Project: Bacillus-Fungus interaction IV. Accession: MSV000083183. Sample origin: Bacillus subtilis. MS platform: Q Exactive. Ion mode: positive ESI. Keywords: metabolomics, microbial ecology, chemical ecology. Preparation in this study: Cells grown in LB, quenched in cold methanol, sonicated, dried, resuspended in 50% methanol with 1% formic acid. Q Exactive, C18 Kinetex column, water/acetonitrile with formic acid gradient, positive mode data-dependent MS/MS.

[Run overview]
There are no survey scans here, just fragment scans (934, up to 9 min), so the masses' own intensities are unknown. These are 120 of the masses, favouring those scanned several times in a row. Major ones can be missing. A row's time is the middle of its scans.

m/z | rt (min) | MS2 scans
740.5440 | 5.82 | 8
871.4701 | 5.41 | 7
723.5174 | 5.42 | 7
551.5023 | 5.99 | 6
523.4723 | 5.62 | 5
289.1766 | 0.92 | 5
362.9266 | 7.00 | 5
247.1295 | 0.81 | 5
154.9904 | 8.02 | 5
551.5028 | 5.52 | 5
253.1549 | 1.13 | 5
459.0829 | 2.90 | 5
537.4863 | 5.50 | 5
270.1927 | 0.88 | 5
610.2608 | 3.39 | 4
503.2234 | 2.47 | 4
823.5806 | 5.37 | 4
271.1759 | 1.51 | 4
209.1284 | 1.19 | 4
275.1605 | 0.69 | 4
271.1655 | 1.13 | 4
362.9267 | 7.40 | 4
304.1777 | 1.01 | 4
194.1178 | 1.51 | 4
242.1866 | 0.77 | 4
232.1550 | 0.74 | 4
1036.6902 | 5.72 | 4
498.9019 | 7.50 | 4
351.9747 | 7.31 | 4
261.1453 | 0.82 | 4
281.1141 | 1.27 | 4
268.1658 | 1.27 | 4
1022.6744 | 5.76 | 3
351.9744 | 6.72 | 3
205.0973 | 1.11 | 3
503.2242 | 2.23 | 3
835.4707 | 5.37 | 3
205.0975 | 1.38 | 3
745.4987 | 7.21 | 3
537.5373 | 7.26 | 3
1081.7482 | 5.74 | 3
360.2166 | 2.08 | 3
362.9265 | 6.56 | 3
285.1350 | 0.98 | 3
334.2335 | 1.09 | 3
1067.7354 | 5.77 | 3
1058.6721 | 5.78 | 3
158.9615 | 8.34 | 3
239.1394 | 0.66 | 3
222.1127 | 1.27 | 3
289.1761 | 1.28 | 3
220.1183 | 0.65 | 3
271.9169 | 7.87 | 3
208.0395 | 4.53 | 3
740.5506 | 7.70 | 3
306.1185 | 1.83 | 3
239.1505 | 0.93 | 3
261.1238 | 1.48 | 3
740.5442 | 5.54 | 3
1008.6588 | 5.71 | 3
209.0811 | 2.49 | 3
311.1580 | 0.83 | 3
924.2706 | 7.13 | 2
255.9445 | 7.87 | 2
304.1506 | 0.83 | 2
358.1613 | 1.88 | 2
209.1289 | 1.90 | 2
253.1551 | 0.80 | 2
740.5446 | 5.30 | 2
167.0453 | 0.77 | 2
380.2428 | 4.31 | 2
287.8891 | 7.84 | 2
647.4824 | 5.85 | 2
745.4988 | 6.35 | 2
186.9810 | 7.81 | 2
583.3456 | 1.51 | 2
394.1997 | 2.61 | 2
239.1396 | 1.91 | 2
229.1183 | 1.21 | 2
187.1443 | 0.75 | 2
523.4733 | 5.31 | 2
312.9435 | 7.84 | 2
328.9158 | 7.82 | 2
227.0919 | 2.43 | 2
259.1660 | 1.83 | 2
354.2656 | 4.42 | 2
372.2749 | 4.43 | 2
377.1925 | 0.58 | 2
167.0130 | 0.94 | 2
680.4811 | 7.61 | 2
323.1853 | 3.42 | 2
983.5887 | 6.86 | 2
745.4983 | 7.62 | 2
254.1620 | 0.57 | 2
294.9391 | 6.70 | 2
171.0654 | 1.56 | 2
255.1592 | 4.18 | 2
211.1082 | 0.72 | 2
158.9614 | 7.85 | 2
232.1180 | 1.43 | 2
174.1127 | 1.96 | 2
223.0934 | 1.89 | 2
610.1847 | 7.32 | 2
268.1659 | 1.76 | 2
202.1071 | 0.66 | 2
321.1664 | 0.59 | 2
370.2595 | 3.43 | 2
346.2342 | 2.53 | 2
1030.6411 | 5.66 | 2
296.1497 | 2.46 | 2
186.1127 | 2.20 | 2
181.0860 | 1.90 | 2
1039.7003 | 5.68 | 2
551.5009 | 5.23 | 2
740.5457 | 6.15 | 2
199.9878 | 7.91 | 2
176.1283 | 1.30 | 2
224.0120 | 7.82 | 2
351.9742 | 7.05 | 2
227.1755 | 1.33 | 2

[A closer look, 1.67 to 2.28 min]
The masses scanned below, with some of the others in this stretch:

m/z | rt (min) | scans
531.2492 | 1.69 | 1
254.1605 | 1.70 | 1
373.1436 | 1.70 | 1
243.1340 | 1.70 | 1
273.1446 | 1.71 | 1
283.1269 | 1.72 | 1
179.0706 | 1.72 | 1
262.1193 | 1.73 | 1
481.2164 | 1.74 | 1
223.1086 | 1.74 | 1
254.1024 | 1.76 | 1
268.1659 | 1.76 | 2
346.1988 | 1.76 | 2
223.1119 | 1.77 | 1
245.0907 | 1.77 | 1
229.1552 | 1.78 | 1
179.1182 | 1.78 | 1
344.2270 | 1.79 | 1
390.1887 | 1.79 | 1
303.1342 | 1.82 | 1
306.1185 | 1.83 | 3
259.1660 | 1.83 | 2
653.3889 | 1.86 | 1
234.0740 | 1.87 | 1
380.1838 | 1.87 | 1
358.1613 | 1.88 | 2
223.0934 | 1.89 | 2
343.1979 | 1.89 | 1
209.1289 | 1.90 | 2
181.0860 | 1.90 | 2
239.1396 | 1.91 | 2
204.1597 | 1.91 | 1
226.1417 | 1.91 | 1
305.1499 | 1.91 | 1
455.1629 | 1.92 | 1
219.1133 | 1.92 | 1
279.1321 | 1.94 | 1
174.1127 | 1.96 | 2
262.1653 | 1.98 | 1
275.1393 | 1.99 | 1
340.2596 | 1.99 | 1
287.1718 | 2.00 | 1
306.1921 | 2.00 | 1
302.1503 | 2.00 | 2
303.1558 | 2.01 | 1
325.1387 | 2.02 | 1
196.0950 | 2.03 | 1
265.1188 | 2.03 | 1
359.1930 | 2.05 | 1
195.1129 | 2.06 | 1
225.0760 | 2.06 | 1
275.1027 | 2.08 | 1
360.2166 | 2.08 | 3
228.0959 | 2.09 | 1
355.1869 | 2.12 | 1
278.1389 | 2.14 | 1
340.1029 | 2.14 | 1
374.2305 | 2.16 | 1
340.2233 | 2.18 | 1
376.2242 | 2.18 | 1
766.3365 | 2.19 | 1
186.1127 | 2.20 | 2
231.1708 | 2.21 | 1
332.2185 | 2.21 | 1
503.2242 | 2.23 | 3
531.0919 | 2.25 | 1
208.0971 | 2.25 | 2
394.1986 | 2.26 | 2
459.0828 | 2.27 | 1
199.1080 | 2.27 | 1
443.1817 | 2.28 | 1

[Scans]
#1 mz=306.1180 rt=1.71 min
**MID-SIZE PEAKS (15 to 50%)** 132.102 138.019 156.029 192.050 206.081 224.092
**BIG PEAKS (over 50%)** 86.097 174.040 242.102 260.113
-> Composition C12H20NO8+; not identified further. Likely class: Carboxylic acids and derivatives.
Fragment ions:
260.113: C11H18NO6+ (CH2O2 lost)
242.102: C11H16NO5+ (CH2O2 + H2O lost)
224.092: C11H14NO4+
206.081: C11H12NO3+
192.050: C6H10NO6+
174.040: C6H8NO5+
156.029: C6H6NO4+
138.019: C6H4NO3+
132.102: C6H14NO2+
86.097: C5H12N+

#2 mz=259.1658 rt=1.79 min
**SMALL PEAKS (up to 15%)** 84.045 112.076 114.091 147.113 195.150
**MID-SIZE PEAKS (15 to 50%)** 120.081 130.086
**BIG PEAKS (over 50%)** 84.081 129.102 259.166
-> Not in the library, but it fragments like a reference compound (CCCC=CC(=O)NC(CCCCN)C(=O)O) offset by +15.9949 = +O. Formula C12H22N2O4, [M+H]+. The link is tentative.
Fragment ions:
259.166: precursor
147.113: C6H15N2O2+
130.086: C6H12NO2+
129.102: C6H13N2O+
114.091: C6H12NO+
112.076: C6H10NO+
84.081: C5H10N+
84.045: C4H6NO+

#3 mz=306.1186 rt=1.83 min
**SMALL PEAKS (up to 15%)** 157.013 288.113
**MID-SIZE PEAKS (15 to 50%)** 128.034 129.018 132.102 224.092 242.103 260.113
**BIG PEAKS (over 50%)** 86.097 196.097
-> Composition C12H20NO8+; not identified further.
Fragment ions:
260.113: C11H18NO6+ (CH2O2 lost)
242.103: C11H16NO5+ (CH2O2 + H2O lost)
224.092: C11H14NO4+
196.097: C10H14NO3+
157.013: C6H5O5+
132.102: C6H14NO2+
129.018: C5H5O4+
128.034: C5H6NO3+
86.097: C5H12N+

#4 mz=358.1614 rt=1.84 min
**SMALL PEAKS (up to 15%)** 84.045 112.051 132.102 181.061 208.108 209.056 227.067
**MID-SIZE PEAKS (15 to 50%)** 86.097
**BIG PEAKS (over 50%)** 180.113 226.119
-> C15H24N3O7+; most likely C15H23N3O7 as [M+H]+. No structure assigned.
Fragment ions:
227.067: C9H11N2O5+
226.119: C10H16N3O3+
209.056: C9H9N2O4+
208.108: C10H14N3O2+
180.113: C9H14N3O+
132.102: C6H14NO2+
112.051: C4H6N3O+
86.097: C5H12N+
84.045: C4H6NO+

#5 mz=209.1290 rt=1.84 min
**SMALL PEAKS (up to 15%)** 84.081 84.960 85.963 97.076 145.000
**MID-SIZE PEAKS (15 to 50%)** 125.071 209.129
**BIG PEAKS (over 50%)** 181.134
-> Composition C11H17N2O2+; not identified further. Another ion of the same compound would help confirm this.
Fragment ions:
209.129: precursor
181.134: C10H17N2O+ (CO lost)
125.071: C6H9N2O+ (C5H8O lost)
84.081: C5H10N+

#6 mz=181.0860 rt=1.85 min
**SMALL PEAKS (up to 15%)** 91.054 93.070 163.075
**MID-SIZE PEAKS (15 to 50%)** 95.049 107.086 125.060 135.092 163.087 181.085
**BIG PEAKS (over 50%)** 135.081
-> Composition C10H13O3+; not identified further.
Fragment ions:
181.085: precursor
163.075: C10H11O2+ (H2O lost)
135.081: C9H11O+ (CH2O2 lost)
125.060: C7H9O2+ (C3H4O lost)
107.086: C8H11+ (C2H2O3 lost)
95.049: C6H7O+ (C4H6O2 lost)
93.070: C7H9+ (C3H4O3 lost)
91.054: C7H7+ (C3H6O3 lost)

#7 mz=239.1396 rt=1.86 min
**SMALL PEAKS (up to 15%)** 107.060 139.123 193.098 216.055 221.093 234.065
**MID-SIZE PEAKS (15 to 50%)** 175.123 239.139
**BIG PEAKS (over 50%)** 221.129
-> C12H19N2O3+; most likely C12H18N2O3 as [M+H]+. No structure assigned. Likely class: Carboxylic acids and derivatives.
Fragment ions:
239.139: precursor
221.129: C12H17N2O2+ (H2O lost)
175.123: C11H15N2+ (CH2O2 + H2O lost)
107.060: C6H7N2+

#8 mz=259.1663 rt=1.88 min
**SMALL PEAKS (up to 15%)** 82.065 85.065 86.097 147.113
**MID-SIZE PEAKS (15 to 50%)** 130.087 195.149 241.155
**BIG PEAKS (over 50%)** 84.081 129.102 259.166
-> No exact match. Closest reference: a known compound, CCCC=CC(=O)NC(CCCCN)C(=O)O ([M+H]+ 243.1703), shifted by +15.9949 (+O). That gives C12H22N2O4 ([M+H]+). The scaffold is a hypothesis.
Fragment ions:
259.166: precursor
241.155: C12H21N2O3+ (H2O lost)
147.113: C6H15N2O2+
130.087: C6H12NO2+
129.102: C6H13N2O+
86.097: C5H12N+
85.065: C5H9O+
84.081: C5H10N+

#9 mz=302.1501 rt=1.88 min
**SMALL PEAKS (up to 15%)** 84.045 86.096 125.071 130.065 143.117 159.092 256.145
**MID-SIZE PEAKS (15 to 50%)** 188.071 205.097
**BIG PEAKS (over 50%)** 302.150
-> Tentatively prolyltryptophan, O=C(O)C(Cc1c[nH]c2ccccc12)NC(=O)C1CCCN1 or a related isomer (C16H19N3O3, [M+H]+). Likely class: Carboxylic acids and derivatives.
Fragment ions:
302.150: precursor
256.145: C15H18N3O+ (CH2O2 lost)
205.097: C11H13N2O2+ (C5H7NO lost)
188.071: C11H10NO2+
159.092: C10H11N2+
143.117: C7H15N2O+
130.065: C9H8N+
125.071: C6H9N2O+
86.096: C5H12N+
84.045: C4H6NO+

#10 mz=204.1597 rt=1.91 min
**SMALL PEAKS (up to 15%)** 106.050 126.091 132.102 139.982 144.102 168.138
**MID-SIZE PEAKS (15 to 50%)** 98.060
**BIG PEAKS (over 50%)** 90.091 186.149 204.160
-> C10H22NO3+; most likely C10H21NO3 as [M+H]+. No structure assigned.
Fragment ions:
204.160: precursor
186.149: C10H20NO2+ (H2O lost)
168.138: C10H18NO+ (2 H2O lost)
144.102: C7H14NO2+ (C3H8O lost)
132.102: C6H14NO2+ (C4H8O lost)
126.091: C7H12NO+
106.050: C3H8NO3+ (C7H14 lost)
98.060: C5H8NO+
90.091: C4H12NO+
Ranked candidates for C10H21NO3 [M+H]+:
6-hydroxy-N-(4-hydroxybutyl)hexanamide, O=C(CCCCCO)NCCCCO: 0.06
CCCC(O)CC(=O)NCCCCO (in silico): 0.05
not listed: 0.89

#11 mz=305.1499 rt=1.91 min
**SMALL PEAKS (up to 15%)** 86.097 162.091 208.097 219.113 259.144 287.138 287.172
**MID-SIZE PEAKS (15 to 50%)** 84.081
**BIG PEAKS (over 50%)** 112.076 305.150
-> C16H21N2O4+; most likely C16H20N2O4 as [M+H]+. No structure assigned. Likely class: Carboxylic acids and derivatives.
Fragment ions:
305.150: precursor
259.144: C15H19N2O2+ (CH2O2 lost)
219.113: C12H15N2O2+ (C4H6O2 lost)
208.097: C11H14NO3+ (C5H7NO lost)
162.091: C10H12NO+
112.076: C6H10NO+
84.081: C5H10N+
Ranked candidates for C16H20N2O4 [M+H]+:
CC(=O)N1CCCC1C(=O)NC(Cc1ccccc1)C(=O)O: 0.22
CC(=O)NC(Cc1ccccc1)C(=O)N1CCCC1C(=O)O: 0.04
not listed: 0.74

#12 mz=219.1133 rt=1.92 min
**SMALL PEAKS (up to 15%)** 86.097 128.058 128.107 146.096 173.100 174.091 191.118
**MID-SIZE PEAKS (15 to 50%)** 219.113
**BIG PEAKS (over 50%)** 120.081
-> Composition C12H15N2O2+; not identified further. Likely class: Carboxylic acids and derivatives.
Fragment ions:
219.113: precursor
191.118: C11H15N2O+ (CO lost)
174.091: C11H12NO+ (CH3NO lost)
146.096: C10H12N+ (C2H3NO2 lost)
120.081: C8H10N+ (C4H5NO2 lost)

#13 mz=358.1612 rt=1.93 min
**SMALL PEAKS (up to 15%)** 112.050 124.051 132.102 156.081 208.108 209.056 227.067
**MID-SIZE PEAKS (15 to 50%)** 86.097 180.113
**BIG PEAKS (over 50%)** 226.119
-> C15H24N3O7+; most likely C15H23N3O7 as [M+H]+. No structure assigned.
Fragment ions:
226.119: C10H16N3O3+
208.108: C10H14N3O2+
180.113: C9H14N3O+
132.102: C6H14NO2+
124.051: C5H6N3O+
86.097: C5H12N+

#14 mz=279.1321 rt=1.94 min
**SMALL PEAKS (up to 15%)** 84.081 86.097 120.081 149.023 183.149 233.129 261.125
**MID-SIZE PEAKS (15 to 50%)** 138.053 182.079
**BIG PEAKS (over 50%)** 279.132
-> Fragments with one fitting formula: 86.097 C5H12N+, 84.081 C5H10N+. Candidate ion formulas, none certain: C12H20N2NaO4+, score 0.17. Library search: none.

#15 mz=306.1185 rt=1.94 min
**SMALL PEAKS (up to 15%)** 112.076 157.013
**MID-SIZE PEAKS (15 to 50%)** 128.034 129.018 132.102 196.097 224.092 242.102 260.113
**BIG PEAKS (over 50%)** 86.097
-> Composition C12H20NO8+; not identified further. Likely class: Carboxylic acids and derivatives.
Fragment ions:
260.113: C11H18NO6+ (CH2O2 lost)
242.102: C11H16NO5+ (CH2O2 + H2O lost)
224.092: C11H14NO4+
196.097: C10H14NO3+
157.013: C6H5O5+
132.102: C6H14NO2+
129.018: C5H5O4+
128.034: C5H6NO3+
112.076: C6H10NO+
86.097: C5H12N+

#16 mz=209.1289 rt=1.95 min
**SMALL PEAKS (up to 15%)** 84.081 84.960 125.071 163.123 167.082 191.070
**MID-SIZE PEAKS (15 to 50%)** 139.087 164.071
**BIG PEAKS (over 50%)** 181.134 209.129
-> Tentative composition C11H17N2O2+. Another ion of the same compound would help confirm this.
Fragment ions:
209.129: precursor
181.134: C10H17N2O+ (CO lost)
167.082: C8H11N2O2+ (C3H6 lost)
164.071: C9H10NO2+ (C2H7N lost)
163.123: C10H15N2+ (CH2O2 lost)
139.087: C7H11N2O+ (C4H6O lost)
125.071: C6H9N2O+ (C5H8O lost)
84.081: C5H10N+

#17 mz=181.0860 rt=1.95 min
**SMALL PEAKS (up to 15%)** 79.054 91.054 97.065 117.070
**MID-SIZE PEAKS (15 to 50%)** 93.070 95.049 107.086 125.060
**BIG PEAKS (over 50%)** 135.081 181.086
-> Composition C10H13O3+; not identified further.
Fragment ions:
181.086: precursor
135.081: C9H11O+ (CH2O2 lost)
125.060: C7H9O2+ (C3H4O lost)
117.070: C9H9+ (CH2O2 + H2O lost)
107.086: C8H11+ (C2H2O3 lost)
97.065: C6H9O+ (C4H4O2 lost)
95.049: C6H7O+ (C4H6O2 lost)
93.070: C7H9+ (C3H4O3 lost)
91.054: C7H7+ (C3H6O3 lost)
79.054: C6H7+

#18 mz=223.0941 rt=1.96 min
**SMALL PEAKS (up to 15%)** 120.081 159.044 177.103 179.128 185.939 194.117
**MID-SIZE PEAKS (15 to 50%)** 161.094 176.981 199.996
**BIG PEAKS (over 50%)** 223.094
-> Fragments with one fitting formula: 120.081 C8H10N+. Formula: undetermined. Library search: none.

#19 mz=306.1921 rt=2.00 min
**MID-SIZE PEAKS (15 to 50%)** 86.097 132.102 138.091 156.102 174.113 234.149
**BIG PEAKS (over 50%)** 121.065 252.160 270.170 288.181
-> C14H28NO6+; most likely C14H27NO6 as [M+H]+. No structure assigned.
Fragment ions:
288.181: C14H26NO5+ (H2O lost)
270.170: C14H24NO4+ (2 H2O lost)
252.160: C14H22NO3+ (3 H2O lost)
234.149: C14H20NO2+
174.113: C8H16NO3+
156.102: C8H14NO2+
138.091: C8H12NO+
132.102: C6H14NO2+
121.065: C8H9O+
86.097: C5H12N+

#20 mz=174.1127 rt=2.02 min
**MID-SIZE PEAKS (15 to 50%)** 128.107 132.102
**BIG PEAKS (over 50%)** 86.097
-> Tentatively N-acetyl-l-leucine, CC(=O)NC(CC(C)C)C(=O)O or a related isomer (C8H15NO3, [M+H]+). Likely class: Carboxylic acids and derivatives.
Fragment ions:
132.102: C6H14NO2+ (C2H2O lost)
128.107: C7H14NO+ (CH2O2 lost)
86.097: C5H12N+ (C3H4O3 lost)

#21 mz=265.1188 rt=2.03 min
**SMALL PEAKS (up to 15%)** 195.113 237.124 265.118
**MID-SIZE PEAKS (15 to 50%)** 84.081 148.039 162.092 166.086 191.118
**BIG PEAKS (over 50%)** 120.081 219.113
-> C13H17N2O4+; most likely C13H16N2O4 as [M+H]+. No structure assigned.
Fragment ions:
265.118: precursor
237.124: C12H17N2O3+ (CO lost)
219.113: C12H15N2O2+ (CH2O2 lost)
195.113: C10H15N2O2+ (C3H2O2 lost)
191.118: C11H15N2O+ (C2H2O3 lost)
166.086: C9H12NO2+ (C4H5NO2 lost)
162.092: C10H12NO+
148.039: C8H6NO2+
120.081: C8H10N+
84.081: C5H10N+
Ranked candidates for C13H16N2O4 [M+H]+:
2-[(2-acetamidoacetyl)amino]-3-phenylpropanoic acid, CC(=O)NCC(=O)NC(Cc1ccccc1)C(=O)O: 0.18
not listed: 0.82

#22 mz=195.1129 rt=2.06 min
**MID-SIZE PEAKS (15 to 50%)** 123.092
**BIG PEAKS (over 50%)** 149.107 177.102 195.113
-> Composition C10H15N2O2+; not identified further. Possibly formed in the source.
Fragment ions:
195.113: precursor
177.102: C10H13N2O+ (H2O lost)
149.107: C9H13N2+ (CH2O2 lost)
123.092: C7H11N2+ (C3H4O2 lost)

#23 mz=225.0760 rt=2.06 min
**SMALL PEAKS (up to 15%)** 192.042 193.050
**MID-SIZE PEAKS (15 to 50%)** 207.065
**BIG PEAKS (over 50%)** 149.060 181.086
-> C11H13O5+; most likely C11H12O5 as [M+H]+. No structure assigned.
Fragment ions:
207.065: C11H11O4+ (H2O lost)
193.050: C10H9O4+ (CH4O lost)
181.086: C10H13O3+ (CO2 lost)
149.060: C9H9O2+ (C2H4O3 lost)

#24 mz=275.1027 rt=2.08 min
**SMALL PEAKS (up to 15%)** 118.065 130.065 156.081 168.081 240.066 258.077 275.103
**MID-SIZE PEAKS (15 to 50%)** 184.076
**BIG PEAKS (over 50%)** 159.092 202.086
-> Level 4: C14H14N2O4 | [M+H]+.
Fragment ions:
275.103: precursor
258.077: C14H12NO4+ (NH3 lost)
240.066: C14H10NO3+ (H2O + NH3 lost)
202.086: C12H12NO2+ (C2H3NO2 lost)
184.076: C12H10NO+ (C2H5NO3 lost)
168.081: C12H10N+
159.092: C10H11N2+
156.081: C11H10N+
130.065: C9H8N+
118.065: C8H8N+

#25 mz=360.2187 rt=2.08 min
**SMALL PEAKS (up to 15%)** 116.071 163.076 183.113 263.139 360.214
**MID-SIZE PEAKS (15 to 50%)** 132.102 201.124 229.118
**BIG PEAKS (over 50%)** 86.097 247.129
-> Fragments with one fitting formula: 116.071 C5H10NO2+, 86.097 C5H12N+. Formula: undetermined. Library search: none.

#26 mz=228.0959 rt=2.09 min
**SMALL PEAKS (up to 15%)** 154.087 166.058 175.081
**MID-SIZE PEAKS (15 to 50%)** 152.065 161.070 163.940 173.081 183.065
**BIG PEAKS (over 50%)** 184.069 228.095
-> Formula: undetermined. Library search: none.

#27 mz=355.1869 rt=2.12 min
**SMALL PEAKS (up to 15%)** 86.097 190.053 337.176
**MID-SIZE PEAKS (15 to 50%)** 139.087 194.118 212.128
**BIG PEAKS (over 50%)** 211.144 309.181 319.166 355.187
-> C17H27N2O6+; most likely C17H26N2O6 as [M+H]+. No structure assigned.
Fragment ions:
355.187: precursor
337.176: C17H25N2O5+ (H2O lost)
319.166: C17H23N2O4+ (2 H2O lost)
309.181: C16H25N2O4+ (CH2O2 lost)
212.128: C11H18NO3+
211.144: C11H19N2O2+
194.118: C11H16NO2+
139.087: C7H11N2O+
86.097: C5H12N+
Ranked candidates for C17H26N2O6 [M+H]+:
CC(C)CC1C(=O)N2CCCC2C2(O)OC(C(=O)O)(C(C)C)C(=O)N12: 0.27
not listed: 0.73

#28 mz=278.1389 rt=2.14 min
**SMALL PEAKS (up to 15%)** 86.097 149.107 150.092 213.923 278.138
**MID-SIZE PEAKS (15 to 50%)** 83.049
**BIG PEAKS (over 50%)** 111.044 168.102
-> C15H20NO4+; most likely C15H19NO4 as [M+H]+. No structure assigned.
Fragment ions:
278.138: precursor
168.102: C9H14NO2+
150.092: C9H12NO+
111.044: C6H7O2+
83.049: C5H7O+

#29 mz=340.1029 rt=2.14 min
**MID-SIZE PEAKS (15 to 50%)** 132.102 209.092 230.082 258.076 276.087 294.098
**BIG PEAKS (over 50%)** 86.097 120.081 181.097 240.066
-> C15H18NO8+; most likely C15H17NO8 as [M+H]+. No structure assigned. Likely class: Carboxylic acids and derivatives.
Fragment ions:
294.098: C14H16NO6+ (CH2O2 lost)
276.087: C14H14NO5+ (CH2O2 + H2O lost)
258.076: C14H12NO4+
240.066: C14H10NO3+
230.082: C13H12NO3+
120.081: C8H10N+
86.097: C5H12N+
Ranked candidates for C15H17NO8 [M+H]+:
O=C(O)CC(O)(CC(=O)O)C(=O)NC(Cc1ccccc1)C(=O)O: 0.20
O=C(O)CC(O)(CC(=O)NC(Cc1ccccc1)C(=O)O)C(=O)O: 0.17
not listed: 0.63

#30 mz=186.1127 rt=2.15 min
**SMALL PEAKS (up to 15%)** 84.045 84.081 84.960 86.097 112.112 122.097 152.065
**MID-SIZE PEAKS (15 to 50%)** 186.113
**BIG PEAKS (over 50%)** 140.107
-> C9H16NO3+; most likely C9H15NO3 as [M+H]+. No structure assigned. Likely class: Carboxylic acids and derivatives.
Fragment ions:
186.113: precursor
140.107: C8H14NO+ (CH2O2 lost)
122.097: C8H12N+ (CH2O2 + H2O lost)
86.097: C5H12N+
84.081: C5H10N+

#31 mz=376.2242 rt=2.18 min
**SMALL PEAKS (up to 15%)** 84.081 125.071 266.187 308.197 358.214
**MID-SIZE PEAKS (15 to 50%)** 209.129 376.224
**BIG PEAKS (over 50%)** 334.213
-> C20H30N3O4+; most likely C20H29N3O4 as [M+H]+. No structure assigned.
Fragment ions:
376.224: precursor
334.213: C18H28N3O3+ (C2H2O lost)
308.197: C16H26N3O3+ (C4H4O lost)
266.187: C14H24N3O2+
209.129: C11H17N2O2+

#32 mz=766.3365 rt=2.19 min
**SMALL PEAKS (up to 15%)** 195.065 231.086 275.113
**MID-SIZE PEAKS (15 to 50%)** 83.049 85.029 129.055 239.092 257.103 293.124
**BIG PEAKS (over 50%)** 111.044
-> Fragments with one fitting formula: 129.055 C6H9O3+, 111.044 C6H7O2+, 85.029 C4H5O2+, 83.049 C5H7O+. Formula: undetermined. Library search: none.

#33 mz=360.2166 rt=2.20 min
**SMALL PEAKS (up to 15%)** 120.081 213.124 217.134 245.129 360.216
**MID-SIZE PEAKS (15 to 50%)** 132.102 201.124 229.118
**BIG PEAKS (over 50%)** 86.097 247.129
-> Fragments with one fitting formula: 132.102 C6H14NO2+, 120.081 C8H10N+, 86.097 C5H12N+. Formula: undetermined. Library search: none.

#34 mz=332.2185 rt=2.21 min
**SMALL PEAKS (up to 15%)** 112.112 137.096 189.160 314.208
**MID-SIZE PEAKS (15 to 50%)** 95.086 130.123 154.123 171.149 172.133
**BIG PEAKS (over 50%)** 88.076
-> Tentative composition C15H30N3O5+.
Fragment ions:
314.208: C15H28N3O4+ (H2O lost)
189.160: C9H21N2O2+
172.133: C9H18NO2+
171.149: C9H19N2O+
154.123: C9H16NO+
137.096: C9H13O+
130.123: C7H16NO+
112.112: C7H14N+
95.086: C7H11+
88.076: C4H10NO+

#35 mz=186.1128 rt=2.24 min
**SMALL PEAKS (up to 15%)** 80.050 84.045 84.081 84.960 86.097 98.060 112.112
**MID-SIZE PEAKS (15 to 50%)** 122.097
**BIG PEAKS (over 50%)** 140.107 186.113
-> C9H16NO3+; most likely C9H15NO3 as [M+H]+. No structure assigned.
Fragment ions:
186.113: precursor
140.107: C8H14NO+ (CH2O2 lost)
122.097: C8H12N+ (CH2O2 + H2O lost)
112.112: C7H14N+ (C2H2O3 lost)
86.097: C5H12N+
84.081: C5H10N+
84.045: C4H6NO+
80.050: C5H6N+

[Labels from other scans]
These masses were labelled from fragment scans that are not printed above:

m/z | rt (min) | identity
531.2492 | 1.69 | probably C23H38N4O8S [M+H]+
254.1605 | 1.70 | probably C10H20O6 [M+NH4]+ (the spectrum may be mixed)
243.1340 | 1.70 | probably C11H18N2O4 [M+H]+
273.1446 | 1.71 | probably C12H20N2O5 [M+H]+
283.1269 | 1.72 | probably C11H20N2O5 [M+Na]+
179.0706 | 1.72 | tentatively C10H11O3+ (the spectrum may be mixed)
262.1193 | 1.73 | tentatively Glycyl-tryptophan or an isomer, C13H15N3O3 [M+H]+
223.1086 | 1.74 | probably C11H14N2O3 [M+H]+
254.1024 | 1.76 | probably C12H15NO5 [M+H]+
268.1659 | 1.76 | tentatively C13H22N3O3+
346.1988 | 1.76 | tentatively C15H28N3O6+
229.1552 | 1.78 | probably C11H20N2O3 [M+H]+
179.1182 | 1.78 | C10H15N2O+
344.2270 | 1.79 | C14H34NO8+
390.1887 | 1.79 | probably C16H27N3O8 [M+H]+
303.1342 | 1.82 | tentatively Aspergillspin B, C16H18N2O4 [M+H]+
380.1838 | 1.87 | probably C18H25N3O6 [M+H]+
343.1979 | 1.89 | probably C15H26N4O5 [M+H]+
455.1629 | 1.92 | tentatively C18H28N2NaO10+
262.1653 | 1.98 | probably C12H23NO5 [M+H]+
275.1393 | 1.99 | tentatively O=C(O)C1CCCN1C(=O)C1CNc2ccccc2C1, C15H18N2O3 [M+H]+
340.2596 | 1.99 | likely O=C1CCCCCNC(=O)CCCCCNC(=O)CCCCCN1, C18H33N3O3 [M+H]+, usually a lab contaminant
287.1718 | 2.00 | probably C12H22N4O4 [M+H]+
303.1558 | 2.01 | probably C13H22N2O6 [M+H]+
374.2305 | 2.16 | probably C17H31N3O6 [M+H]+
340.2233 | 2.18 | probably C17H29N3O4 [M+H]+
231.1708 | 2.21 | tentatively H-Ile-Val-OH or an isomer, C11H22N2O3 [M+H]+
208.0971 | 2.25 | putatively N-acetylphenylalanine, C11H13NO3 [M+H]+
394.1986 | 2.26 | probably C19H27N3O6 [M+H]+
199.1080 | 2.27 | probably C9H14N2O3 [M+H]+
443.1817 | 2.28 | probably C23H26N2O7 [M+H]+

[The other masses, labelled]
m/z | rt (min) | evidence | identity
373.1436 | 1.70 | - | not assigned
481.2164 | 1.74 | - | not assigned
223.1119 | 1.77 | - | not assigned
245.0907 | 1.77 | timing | probably [M+Na]+ of the molecule that gives 223.1086 (C11H14N2O3)
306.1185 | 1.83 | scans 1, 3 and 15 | C12H20NO8+
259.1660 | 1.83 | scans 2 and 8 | probably C12H22N2O4 [M+H]+
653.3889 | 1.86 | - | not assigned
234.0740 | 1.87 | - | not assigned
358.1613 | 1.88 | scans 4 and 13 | probably C15H23N3O7 [M+H]+
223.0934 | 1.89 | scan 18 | not assigned
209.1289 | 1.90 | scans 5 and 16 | probably C11H17N2O2+
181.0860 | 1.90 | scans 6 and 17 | C10H13O3+
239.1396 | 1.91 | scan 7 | probably C12H18N2O3 [M+H]+
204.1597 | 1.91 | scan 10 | probably C10H21NO3 [M+H]+
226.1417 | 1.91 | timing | probably [M+Na]+ of the molecule that gives 204.1597 (C10H21NO3)
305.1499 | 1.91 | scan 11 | probably C16H20N2O4 [M+H]+
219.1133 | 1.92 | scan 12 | C12H15N2O2+
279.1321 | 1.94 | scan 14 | not assigned
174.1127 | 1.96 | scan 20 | tentatively N-acetyl-l-leucine or an isomer, C8H15NO3 [M+H]+
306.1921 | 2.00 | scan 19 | probably C14H27NO6 [M+H]+
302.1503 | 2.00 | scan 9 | tentatively prolyltryptophan or an isomer, C16H19N3O3 [M+H]+
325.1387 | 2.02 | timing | probably [M+Na]+ of the molecule that gives 303.1558 (C13H22N2O6)
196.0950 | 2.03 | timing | probably [M+Na]+ of the molecule that gives 174.1127 (tentatively N-acetyl-l-leucine or an isomer)
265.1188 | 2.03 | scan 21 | probably C13H16N2O4 [M+H]+
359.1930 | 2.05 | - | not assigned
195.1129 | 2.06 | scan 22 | C10H15N2O2+
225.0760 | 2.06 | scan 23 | probably C11H12O5 [M+H]+
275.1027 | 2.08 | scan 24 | probably C14H14N2O4 [M+H]+
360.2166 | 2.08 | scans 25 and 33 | not assigned
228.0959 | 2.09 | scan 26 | not assigned
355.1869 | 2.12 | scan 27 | probably C17H26N2O6 [M+H]+
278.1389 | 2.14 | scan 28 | probably C15H19NO4 [M+H]+
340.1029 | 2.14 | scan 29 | probably C15H17NO8 [M+H]+
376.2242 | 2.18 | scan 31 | probably C20H29N3O4 [M+H]+
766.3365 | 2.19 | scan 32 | not assigned
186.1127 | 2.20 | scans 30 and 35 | probably C9H15NO3 [M+H]+
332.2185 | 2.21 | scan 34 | tentatively C15H30N3O5+
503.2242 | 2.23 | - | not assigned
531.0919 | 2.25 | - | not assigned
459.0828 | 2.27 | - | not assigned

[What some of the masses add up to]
- At 1.74 min, 2 masses probably come from one molecule, C11H14N2O3: 223.1086 [M+H]+ and 245.0907 [M+Na]+.
- At 1.91 min, 2 masses probably come from one molecule, C10H21NO3: 204.1597 [M+H]+ and 226.1417 [M+Na]+.
- At 1.96 min, 2 masses probably come from one molecule, tentatively N-acetyl-l-leucine or an isomer (C8H15NO3): 174.1127 [M+H]+ and 196.0950 [M+Na]+.
- At 2.01 min, 2 masses probably come from one molecule, C13H22N2O6: 303.1558 [M+H]+ and 325.1387 [M+Na]+.